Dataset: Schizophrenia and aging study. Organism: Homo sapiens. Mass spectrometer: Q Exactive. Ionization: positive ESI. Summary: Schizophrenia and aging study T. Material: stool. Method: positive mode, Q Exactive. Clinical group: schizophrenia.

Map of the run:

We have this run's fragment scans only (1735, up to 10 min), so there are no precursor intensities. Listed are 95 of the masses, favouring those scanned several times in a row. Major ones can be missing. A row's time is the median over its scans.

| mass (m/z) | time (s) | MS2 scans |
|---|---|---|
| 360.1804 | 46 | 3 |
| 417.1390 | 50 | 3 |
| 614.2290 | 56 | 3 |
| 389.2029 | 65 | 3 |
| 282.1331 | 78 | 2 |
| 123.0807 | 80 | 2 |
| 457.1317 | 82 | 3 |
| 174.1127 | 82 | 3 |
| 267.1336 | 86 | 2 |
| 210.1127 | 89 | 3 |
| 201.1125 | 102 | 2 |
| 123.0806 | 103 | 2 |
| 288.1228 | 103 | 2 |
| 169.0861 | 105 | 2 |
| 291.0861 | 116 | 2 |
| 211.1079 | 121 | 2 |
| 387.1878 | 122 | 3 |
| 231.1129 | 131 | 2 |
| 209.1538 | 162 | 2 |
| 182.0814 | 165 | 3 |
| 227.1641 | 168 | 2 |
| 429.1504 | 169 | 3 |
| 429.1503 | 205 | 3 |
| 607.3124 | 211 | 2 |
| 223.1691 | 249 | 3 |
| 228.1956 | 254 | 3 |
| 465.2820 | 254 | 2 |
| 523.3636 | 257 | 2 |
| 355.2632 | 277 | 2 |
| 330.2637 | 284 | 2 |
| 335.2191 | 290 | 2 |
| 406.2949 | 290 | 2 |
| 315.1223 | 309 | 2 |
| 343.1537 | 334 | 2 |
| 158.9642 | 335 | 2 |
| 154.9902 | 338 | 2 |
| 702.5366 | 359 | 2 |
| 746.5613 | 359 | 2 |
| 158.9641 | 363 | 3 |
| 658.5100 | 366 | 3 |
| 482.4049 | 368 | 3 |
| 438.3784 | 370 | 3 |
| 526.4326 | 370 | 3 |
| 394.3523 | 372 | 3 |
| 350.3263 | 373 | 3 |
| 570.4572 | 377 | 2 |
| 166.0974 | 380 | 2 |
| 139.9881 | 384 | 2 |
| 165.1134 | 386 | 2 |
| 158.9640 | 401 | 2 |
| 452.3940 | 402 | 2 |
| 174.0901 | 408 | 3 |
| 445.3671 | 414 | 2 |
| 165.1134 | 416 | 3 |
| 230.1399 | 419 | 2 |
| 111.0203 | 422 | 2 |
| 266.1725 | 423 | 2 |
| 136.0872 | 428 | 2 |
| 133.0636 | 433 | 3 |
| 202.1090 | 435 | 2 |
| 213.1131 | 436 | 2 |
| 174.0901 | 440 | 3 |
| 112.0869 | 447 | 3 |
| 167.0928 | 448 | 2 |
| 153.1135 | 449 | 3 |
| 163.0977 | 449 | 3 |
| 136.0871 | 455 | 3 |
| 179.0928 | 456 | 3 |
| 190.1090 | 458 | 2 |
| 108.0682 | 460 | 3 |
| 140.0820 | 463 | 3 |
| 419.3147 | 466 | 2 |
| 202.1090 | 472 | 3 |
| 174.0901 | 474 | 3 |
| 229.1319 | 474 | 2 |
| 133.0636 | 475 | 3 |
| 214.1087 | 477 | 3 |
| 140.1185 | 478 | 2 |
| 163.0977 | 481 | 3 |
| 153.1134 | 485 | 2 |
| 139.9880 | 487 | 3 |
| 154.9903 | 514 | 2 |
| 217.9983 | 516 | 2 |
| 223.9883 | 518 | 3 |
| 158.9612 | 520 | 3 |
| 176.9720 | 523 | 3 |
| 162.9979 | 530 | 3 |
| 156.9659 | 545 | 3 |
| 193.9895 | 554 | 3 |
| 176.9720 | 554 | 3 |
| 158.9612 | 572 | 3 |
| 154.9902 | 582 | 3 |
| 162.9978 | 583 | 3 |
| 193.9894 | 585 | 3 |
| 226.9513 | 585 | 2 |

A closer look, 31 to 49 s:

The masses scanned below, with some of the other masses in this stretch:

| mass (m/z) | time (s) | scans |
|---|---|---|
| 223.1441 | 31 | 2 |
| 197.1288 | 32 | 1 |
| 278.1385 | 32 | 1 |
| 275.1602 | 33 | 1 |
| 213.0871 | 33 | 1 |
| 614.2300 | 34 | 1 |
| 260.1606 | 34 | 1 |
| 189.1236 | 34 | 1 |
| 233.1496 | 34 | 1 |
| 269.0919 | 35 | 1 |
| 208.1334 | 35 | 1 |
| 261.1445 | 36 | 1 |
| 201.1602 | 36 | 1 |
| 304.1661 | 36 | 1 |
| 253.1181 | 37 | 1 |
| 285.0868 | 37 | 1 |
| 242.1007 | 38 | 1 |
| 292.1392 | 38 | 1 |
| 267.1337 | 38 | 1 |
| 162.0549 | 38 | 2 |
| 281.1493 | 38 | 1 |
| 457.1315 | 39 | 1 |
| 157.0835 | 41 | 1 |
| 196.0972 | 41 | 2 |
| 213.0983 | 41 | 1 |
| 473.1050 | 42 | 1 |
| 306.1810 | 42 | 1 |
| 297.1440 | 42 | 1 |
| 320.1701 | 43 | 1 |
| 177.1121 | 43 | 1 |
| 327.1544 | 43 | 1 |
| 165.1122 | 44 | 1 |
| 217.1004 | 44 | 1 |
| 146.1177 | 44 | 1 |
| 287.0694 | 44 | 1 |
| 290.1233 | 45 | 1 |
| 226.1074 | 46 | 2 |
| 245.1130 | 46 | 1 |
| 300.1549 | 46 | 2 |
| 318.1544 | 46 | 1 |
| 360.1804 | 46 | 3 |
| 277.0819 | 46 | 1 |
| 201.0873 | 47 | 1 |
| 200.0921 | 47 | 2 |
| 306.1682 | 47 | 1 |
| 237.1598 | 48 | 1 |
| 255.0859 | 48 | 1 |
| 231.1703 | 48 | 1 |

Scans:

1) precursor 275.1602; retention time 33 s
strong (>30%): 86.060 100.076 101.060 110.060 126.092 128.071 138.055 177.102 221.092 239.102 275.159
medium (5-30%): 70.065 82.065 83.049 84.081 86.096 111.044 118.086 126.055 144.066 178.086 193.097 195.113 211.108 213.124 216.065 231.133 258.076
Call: Composition C12H23N2O5+; not identified further. A better scan would help confirm this. Estimated probability 0.94.
Peaks: 70.065 = C4H8N+; 82.065 = C5H8N+; 83.049 = C5H7O+; 84.081 = C5H10N+; 86.060 = C4H8NO+; 86.096 = C5H12N+; 100.076 = C5H10NO+; 101.060 = C5H9O2+; 110.060 = C6H8NO+; 111.044 = C6H7O2+; 118.086 = C5H12NO2+; 126.055 = C6H8NO2+; 126.092 = C7H12NO+; 128.071 = C6H10NO2+; 138.055 = C7H8NO2+; 144.066 = C6H10NO3+; 177.102 = C10H13N2O+; 178.086 = C10H12NO2+; 193.097 = C10H13N2O2+; 195.113 = C10H15N2O2+; 211.108 = C10H15N2O3+; 213.124 = C10H17N2O3+; 231.133 = C10H19N2O4+; 275.159 = precursor

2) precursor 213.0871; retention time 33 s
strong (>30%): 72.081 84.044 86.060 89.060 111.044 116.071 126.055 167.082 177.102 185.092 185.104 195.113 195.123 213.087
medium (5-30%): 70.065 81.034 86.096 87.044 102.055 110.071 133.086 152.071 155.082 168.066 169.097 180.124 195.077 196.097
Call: Composition C9H13N2O4+; not identified further. Estimated probability 0.97.
Peaks: 70.065 = C4H8N+; 72.081 = C4H10N+; 81.034 = C5H5O+; 84.044 = C4H6NO+; 86.060 = C4H8NO+; 87.044 = C4H7O2+; 89.060 = C4H9O2+; 102.055 = C4H8NO2+; 111.044 = C6H7O2+; 116.071 = C5H10NO2+; 126.055 = C6H8NO2+; 152.071 = C8H10NO2+; 155.082 = C7H11N2O2+; 167.082 = C8H11N2O2+; 168.066 = C8H10NO3+; 169.097 = C8H13N2O2+; 185.092 = C8H13N2O3+; 195.077 = C9H11N2O3+; 213.087 = precursor

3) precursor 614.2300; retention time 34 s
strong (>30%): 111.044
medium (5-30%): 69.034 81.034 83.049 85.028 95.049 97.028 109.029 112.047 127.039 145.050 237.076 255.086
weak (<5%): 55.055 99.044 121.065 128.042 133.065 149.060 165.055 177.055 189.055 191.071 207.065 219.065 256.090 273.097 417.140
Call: Likely formula C24H36O17 ([M+NH4]+, ion C24H40NO17+). Estimated probability 0.99.
Peaks: 69.034 = C4H5O+; 81.034 = C5H5O+; 83.049 = C5H7O+; 85.028 = C4H5O2+; 95.049 = C6H7O+; 97.028 = C5H5O2+; 109.029 = C6H5O2+; 111.044 = C6H7O2+; 127.039 = C6H7O3+; 145.050 = C6H9O4+; 237.076 = C12H13O5+; 255.086 = C12H15O6+

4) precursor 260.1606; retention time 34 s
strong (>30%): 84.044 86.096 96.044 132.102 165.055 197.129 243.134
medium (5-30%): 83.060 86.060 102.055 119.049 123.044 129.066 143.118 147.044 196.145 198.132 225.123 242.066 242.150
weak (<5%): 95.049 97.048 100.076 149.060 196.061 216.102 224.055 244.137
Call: Likely formula C11H21N3O4 ([M+H]+, ion C11H22N3O4+). Estimated probability 0.95.
Ranked candidates for C11H21N3O4 [M+H]+: Gln-Ile, CCC(C)C(NC(=O)C(N)CCC(N)=O)C(=O)O 0.07; Gln-Leu, CC(C)CC(NC(=O)C(N)CCC(N)=O)C(=O)O 0.06; none of these 0.87
Peaks: 83.060 = C4H7N2+; 84.044 = C4H6NO+; 86.060 = C4H8NO+; 86.096 = C5H12N+; 95.049 = C6H7O+; 96.044 = C5H6NO+; 100.076 = C5H10NO+; 102.055 = C4H8NO2+; 119.049 = C8H7O+; 123.044 = C7H7O2+; 129.066 = C5H9N2O2+; 132.102 = C6H14NO2+; 143.118 = C7H15N2O+; 196.145 = C10H18N3O+; 197.129 = C10H17N2O2+; 225.123 = C11H17N2O3+; 242.150 = C11H20N3O3+; 243.134 = C11H19N2O4+

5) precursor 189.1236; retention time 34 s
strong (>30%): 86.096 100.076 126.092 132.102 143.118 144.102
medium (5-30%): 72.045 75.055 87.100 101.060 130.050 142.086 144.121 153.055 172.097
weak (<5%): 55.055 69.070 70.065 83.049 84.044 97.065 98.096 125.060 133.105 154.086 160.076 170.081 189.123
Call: Composition C8H17N2O3+; not identified further. Estimated probability 1.00.
Peaks: 55.055 = C4H7+; 69.070 = C5H9+; 72.045 = C3H6NO+; 75.055 = C2H7N2O+; 86.096 = C5H12N+; 100.076 = C5H10NO+; 101.060 = C5H9O2+; 125.060 = C7H9O2+; 126.092 = C7H12NO+; 130.050 = C5H8NO3+; 132.102 = C6H14NO2+; 142.086 = C7H12NO2+; 143.118 = C7H15N2O+; 144.102 = C7H14NO2+; 154.086 = C8H12NO2+; 172.097 = C8H14NO3+; 189.123 = precursor

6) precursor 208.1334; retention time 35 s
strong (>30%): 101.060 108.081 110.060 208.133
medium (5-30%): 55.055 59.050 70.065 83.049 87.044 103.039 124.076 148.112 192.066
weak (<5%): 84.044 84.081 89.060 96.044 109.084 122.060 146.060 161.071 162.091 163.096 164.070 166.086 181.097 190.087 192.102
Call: Composition C12H18NO2+; not identified further. Estimated probability 1.00.
Peaks: 55.055 = C4H7+; 59.050 = C3H7O+; 70.065 = C4H8N+; 83.049 = C5H7O+; 84.081 = C5H10N+; 87.044 = C4H7O2+; 101.060 = C5H9O2+; 108.081 = C7H10N+; 110.060 = C6H8NO+; 122.060 = C7H8NO+; 124.076 = C7H10NO+; 146.060 = C9H8NO+; 148.112 = C10H14N+; 162.091 = C10H12NO+; 164.070 = C9H10NO2+; 166.086 = C9H12NO2+; 208.133 = precursor

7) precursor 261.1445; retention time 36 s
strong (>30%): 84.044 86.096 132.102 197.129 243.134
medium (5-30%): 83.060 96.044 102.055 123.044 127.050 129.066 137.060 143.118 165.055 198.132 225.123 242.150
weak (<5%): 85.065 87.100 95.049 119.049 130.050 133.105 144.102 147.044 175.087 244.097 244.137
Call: Likely formula C11H20N2O5 ([M+H]+, ion C11H21N2O5+). Estimated probability 0.96.
Ranked candidates for C11H20N2O5 [M+H]+: glutamylisoleucine, CCC(C)C(NC(=O)C(N)CCC(=O)O)C(=O)O 0.43; Glu-Leu, CC(C)CC(NC(=O)C(N)CCC(=O)O)C(=O)O 0.03; gamma-Glu-Ile, CCC(C)C(NC(=O)CCC(N)C(=O)O)C(=O)O 0.03; none of these 0.51
Peaks: 83.060 = C4H7N2+; 84.044 = C4H6NO+; 86.096 = C5H12N+; 96.044 = C5H6NO+; 102.055 = C4H8NO2+; 123.044 = C7H7O2+; 127.050 = C5H7N2O2+; 129.066 = C5H9N2O2+; 132.102 = C6H14NO2+; 137.060 = C8H9O2+; 143.118 = C7H15N2O+; 147.044 = C9H7O2+; 165.055 = C9H9O3+; 197.129 = C10H17N2O2+; 225.123 = C11H17N2O3+; 243.134 = C11H19N2O4+

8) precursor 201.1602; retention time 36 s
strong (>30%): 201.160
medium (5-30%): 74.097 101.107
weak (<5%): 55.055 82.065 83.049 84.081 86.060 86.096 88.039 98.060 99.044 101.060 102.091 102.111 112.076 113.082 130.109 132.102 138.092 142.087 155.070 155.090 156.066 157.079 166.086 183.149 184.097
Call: Tentative composition C10H21N2O2+. Estimated probability 0.83.
Peaks: 55.055 = C4H7+; 74.097 = C4H12N+; 82.065 = C5H8N+; 83.049 = C5H7O+; 84.081 = C5H10N+; 86.060 = C4H8NO+; 86.096 = C5H12N+; 88.039 = C3H6NO2+; 98.060 = C5H8NO+; 99.044 = C5H7O2+; 101.060 = C5H9O2+; 101.107 = C5H13N2+; 102.091 = C5H12NO+; 112.076 = C6H10NO+; 132.102 = C6H14NO2+; 138.092 = C8H12NO+; 142.087 = C7H12NO2+; 183.149 = C10H19N2O+; 201.160 = precursor

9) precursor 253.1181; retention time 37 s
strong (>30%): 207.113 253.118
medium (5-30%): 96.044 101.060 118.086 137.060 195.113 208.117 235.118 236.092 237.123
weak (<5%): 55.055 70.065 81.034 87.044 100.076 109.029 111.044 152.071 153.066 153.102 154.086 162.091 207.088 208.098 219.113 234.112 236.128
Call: Likely formula C12H16N2O4 ([M+H]+, ion C12H17N2O4+). Estimated probability 0.78.
Peaks: 55.055 = C4H7+; 70.065 = C4H8N+; 81.034 = C5H5O+; 87.044 = C4H7O2+; 96.044 = C5H6NO+; 100.076 = C5H10NO+; 101.060 = C5H9O2+; 109.029 = C6H5O2+; 111.044 = C6H7O2+; 118.086 = C5H12NO2+; 137.060 = C8H9O2+; 152.071 = C8H10NO2+; 153.066 = C7H9N2O2+; 153.102 = C8H13N2O+; 154.086 = C8H12NO2+; 162.091 = C10H12NO+; 195.113 = C10H15N2O2+; 207.113 = C11H15N2O2+; 236.092 = C12H14NO4+; 253.118 = precursor

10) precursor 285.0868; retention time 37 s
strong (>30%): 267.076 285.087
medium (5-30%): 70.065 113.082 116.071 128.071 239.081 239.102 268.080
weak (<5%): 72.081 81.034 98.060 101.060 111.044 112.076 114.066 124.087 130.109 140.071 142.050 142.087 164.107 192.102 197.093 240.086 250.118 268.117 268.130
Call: Likely formula C15H12N2O4 ([M+H]+, ion C15H13N2O4+). Estimated probability 0.78.
Ranked candidates for C15H12N2O4 [M+H]+: Griseoluteic acid, COc1ccc(CO)c2nc3cccc(C(=O)O)c3nc12 0.26; 5-(2-hydroxyacetyl)-5,10-dihydrophenazine-1-carboxylic acid, O=C(O)c1cccc2c1Nc1ccccc1N2C(=O)CO 0.04; none of these 0.70
Peaks: 239.081 = C14H11N2O2+; 267.076 = C15H11N2O3+; 285.087 = precursor

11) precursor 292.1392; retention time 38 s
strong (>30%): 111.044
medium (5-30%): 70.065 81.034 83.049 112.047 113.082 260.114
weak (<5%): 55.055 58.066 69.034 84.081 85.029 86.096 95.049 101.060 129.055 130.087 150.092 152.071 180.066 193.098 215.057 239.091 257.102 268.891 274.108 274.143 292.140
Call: Likely formula C12H18O7 ([M+NH4]+, ion C12H22NO7+). Estimated probability 0.98.
Peaks: 81.034 = C5H5O+; 83.049 = C5H7O+; 111.044 = C6H7O2+; 257.102 = C12H17O6+; 292.140 = precursor

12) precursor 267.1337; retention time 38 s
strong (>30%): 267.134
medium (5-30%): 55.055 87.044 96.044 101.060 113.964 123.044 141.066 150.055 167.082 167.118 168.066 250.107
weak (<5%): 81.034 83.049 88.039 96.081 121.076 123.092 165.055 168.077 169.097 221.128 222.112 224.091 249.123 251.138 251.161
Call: Likely formula C13H18N2O4 ([M+H]+, ion C13H19N2O4+). Estimated probability 0.84.
Ranked candidates for C13H18N2O4 [M+H]+: 2-(4-aminobutanoylamino)-3-(4-hydroxyphenyl)propanoic acid, NCCCC(=O)NC(Cc1ccc(O)cc1)C(=O)O 0.08; CC(CC(N)=O)NC(Cc1ccc(O)cc1)C(=O)O 0.03; none of these 0.89
Peaks: 55.055 = C4H7+; 81.034 = C5H5O+; 83.049 = C5H7O+; 87.044 = C4H7O2+; 88.039 = C3H6NO2+; 96.044 = C5H6NO+; 96.081 = C6H10N+; 101.060 = C5H9O2+; 121.076 = C7H9N2+; 123.044 = C7H7O2+; 123.092 = C7H11N2+; 141.066 = C6H9N2O2+; 150.055 = C8H8NO2+; 165.055 = C9H9O3+; 167.082 = C8H11N2O2+; 167.118 = C9H15N2O+; 168.066 = C8H10NO3+; 169.097 = C8H13N2O2+; 221.128 = C12H17N2O2+; 222.112 = C12H16NO3+; 224.091 = C11H14NO4+; 249.123 = C13H17N2O3+; 250.107 = C13H16NO4+; 267.134 = precursor

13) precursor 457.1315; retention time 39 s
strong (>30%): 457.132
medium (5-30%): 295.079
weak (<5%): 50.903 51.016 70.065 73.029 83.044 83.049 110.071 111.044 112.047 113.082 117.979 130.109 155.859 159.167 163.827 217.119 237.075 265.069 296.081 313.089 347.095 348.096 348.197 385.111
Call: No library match. Ranked ion formulas (unconfirmed): C16H21N6O10+ 0.24. Neutral losses: C6H10O5 to 295.079. By mass alone: 113.082 C4H9N4+, 111.044 C6H7O2+, 110.071 C5H8N3+, 83.049 C5H7O+, 73.029 C3H5O2+, 70.065 C4H8N+. Possible markers: 70.065 (proline immonium).

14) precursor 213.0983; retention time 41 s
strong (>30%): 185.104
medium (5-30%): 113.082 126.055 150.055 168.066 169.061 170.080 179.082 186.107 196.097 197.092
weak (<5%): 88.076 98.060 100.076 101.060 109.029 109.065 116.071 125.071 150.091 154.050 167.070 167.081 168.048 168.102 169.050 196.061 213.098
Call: Likely formula C8H12N4O3 ([M+H]+, ion C8H13N4O3+). Estimated probability 0.91.
Ranked candidates for C8H12N4O3 [M+H]+: CN(C=O)c1c(N)n(C)c(=O)n(C)c1=O 0.48; none of these 0.52
Peaks: 113.082 = C4H9N4+; 125.071 = C6H9N2O+; 126.055 = C6H8NO2+; 169.061 = C7H9N2O3+; 170.080 = C6H10N4O2+•; 185.104 = C7H13N4O2+; 213.098 = precursor

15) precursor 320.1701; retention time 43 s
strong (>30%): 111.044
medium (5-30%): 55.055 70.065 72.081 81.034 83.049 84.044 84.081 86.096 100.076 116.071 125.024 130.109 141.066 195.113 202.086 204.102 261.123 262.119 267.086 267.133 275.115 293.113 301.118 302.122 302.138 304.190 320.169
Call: Tentative composition C14H26NO7+. Estimated probability 0.59.
Peaks: 55.055 = C4H7+; 70.065 = C4H8N+; 72.081 = C4H10N+; 81.034 = C5H5O+; 83.049 = C5H7O+; 84.044 = C4H6NO+; 84.081 = C5H10N+; 86.096 = C5H12N+; 100.076 = C5H10NO+; 111.044 = C6H7O2+; 116.071 = C5H10NO2+; 125.024 = C6H5O3+; 202.086 = C12H12NO2+; 204.102 = C12H14NO2+; 320.169 = precursor

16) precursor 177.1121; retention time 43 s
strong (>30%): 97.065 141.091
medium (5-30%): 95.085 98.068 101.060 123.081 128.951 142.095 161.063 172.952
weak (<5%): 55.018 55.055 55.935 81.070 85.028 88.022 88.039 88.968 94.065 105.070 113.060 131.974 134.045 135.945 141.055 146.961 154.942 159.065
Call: Likely formula C8H16O4 ([M+H]+, ion C8H17O4+). Estimated probability 0.95.
Ranked candidates for C8H16O4 [M+H]+: CC(O)C1(O)CCC(O)OC1C (in silico) 0.18; 2,3-Dihydropyrenophorolic acid, CC(O)CCC(O)CCC(=O)O 0.04; none of these 0.78
Peaks: 81.070 = C6H9+; 95.085 = C7H11+; 97.065 = C6H9O+; 101.060 = C5H9O2+; 123.081 = C8H11O+; 141.091 = C8H13O2+

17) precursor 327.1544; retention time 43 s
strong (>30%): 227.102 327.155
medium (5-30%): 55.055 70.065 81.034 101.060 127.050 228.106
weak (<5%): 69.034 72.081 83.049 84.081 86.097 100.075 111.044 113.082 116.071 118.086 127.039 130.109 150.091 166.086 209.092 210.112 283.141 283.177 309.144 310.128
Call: Tentative composition C15H23N2O6+. Estimated probability 0.73.
Peaks: 55.055 = C4H7+; 70.065 = C4H8N+; 72.081 = C4H10N+; 81.034 = C5H5O+; 101.060 = C5H9O2+; 116.071 = C5H10NO2+; 127.050 = C5H7N2O2+; 227.102 = C10H15N2O4+; 327.155 = precursor

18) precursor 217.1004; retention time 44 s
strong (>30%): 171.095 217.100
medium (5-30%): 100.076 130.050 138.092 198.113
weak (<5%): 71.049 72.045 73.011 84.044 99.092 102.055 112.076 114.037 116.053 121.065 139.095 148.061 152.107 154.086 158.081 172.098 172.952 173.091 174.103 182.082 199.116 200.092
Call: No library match. Ranked ion formulas (unconfirmed): C9H17N2O2S+ 0.42. Neutral losses: CH2O2 to 171.095. By mass alone: 154.086 C8H12NO2+, 152.107 C9H14NO+, 138.092 C8H12NO+, 112.076 C6H10NO+, 102.055 C4H8NO2+, 100.076 C5H10NO+, 99.092 C5H11N2+, 84.044 C4H6NO+.

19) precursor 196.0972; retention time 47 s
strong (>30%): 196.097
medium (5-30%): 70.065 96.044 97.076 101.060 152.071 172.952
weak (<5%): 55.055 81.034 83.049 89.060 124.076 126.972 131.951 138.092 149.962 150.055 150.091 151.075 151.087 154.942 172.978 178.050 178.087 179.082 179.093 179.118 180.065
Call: Likely formula C10H13NO3 ([M+H]+, ion C10H14NO3+). Estimated probability 0.83.
Peaks: 55.055 = C4H7+; 70.065 = C4H8N+; 81.034 = C5H5O+; 83.049 = C5H7O+; 89.060 = C4H9O2+; 96.044 = C5H6NO+; 101.060 = C5H9O2+; 124.076 = C7H10NO+; 138.092 = C8H12NO+; 150.055 = C8H8NO2+; 150.091 = C9H12NO+; 151.075 = C9H11O2+; 152.071 = C8H10NO2+; 178.087 = C10H12NO2+; 179.093 = C10H13NO2+•; 180.065 = C9H10NO3+; 196.097 = precursor

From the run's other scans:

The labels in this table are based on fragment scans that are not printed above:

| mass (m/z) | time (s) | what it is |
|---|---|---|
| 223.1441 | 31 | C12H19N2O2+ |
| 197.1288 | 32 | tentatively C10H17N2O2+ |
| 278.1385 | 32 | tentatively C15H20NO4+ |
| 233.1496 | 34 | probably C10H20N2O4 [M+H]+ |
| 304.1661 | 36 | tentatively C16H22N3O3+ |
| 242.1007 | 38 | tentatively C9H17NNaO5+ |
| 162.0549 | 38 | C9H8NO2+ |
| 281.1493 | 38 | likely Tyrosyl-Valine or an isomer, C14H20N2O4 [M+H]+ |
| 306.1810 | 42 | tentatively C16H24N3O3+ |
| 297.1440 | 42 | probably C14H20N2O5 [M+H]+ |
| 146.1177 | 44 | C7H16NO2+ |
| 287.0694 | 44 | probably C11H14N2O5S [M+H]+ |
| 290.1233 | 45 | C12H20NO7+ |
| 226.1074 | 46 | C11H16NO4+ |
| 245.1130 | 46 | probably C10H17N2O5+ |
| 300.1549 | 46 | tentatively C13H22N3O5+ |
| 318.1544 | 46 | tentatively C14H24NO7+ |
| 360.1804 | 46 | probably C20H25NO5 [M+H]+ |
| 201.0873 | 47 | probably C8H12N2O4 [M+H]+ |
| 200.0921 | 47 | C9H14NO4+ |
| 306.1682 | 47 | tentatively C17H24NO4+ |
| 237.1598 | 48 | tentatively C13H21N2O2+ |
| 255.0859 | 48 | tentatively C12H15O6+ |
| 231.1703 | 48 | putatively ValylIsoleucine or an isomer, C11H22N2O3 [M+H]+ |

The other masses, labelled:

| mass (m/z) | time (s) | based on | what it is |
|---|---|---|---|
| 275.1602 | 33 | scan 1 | probably C12H23N2O5+ |
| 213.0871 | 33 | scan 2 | C9H13N2O4+ |
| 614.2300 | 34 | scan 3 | probably C24H36O17 [M+NH4]+ |
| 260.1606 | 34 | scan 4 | probably C11H21N3O4 [M+H]+ |
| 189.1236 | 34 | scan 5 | C8H17N2O3+ |
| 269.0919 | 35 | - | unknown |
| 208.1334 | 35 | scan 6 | C12H18NO2+ |
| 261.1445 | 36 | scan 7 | probably C11H20N2O5 [M+H]+ |
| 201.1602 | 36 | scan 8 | tentatively C10H21N2O2+ |
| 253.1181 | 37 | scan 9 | probably C12H16N2O4 [M+H]+ |
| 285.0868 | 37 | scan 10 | probably C15H12N2O4 [M+H]+ |
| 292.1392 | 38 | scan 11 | probably C12H18O7 [M+NH4]+ |
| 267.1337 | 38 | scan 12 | probably C13H18N2O4 [M+H]+ |
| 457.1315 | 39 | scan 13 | unknown |
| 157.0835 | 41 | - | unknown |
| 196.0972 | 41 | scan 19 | probably C10H13NO3 [M+H]+ |
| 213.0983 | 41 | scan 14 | probably C8H12N4O3 [M+H]+ |
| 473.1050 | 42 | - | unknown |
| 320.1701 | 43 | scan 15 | tentatively C14H26NO7+ |
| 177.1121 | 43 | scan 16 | probably C8H16O4 [M+H]+ |
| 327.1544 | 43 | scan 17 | tentatively C15H23N2O6+ |
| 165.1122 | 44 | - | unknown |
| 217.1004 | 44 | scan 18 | unknown |
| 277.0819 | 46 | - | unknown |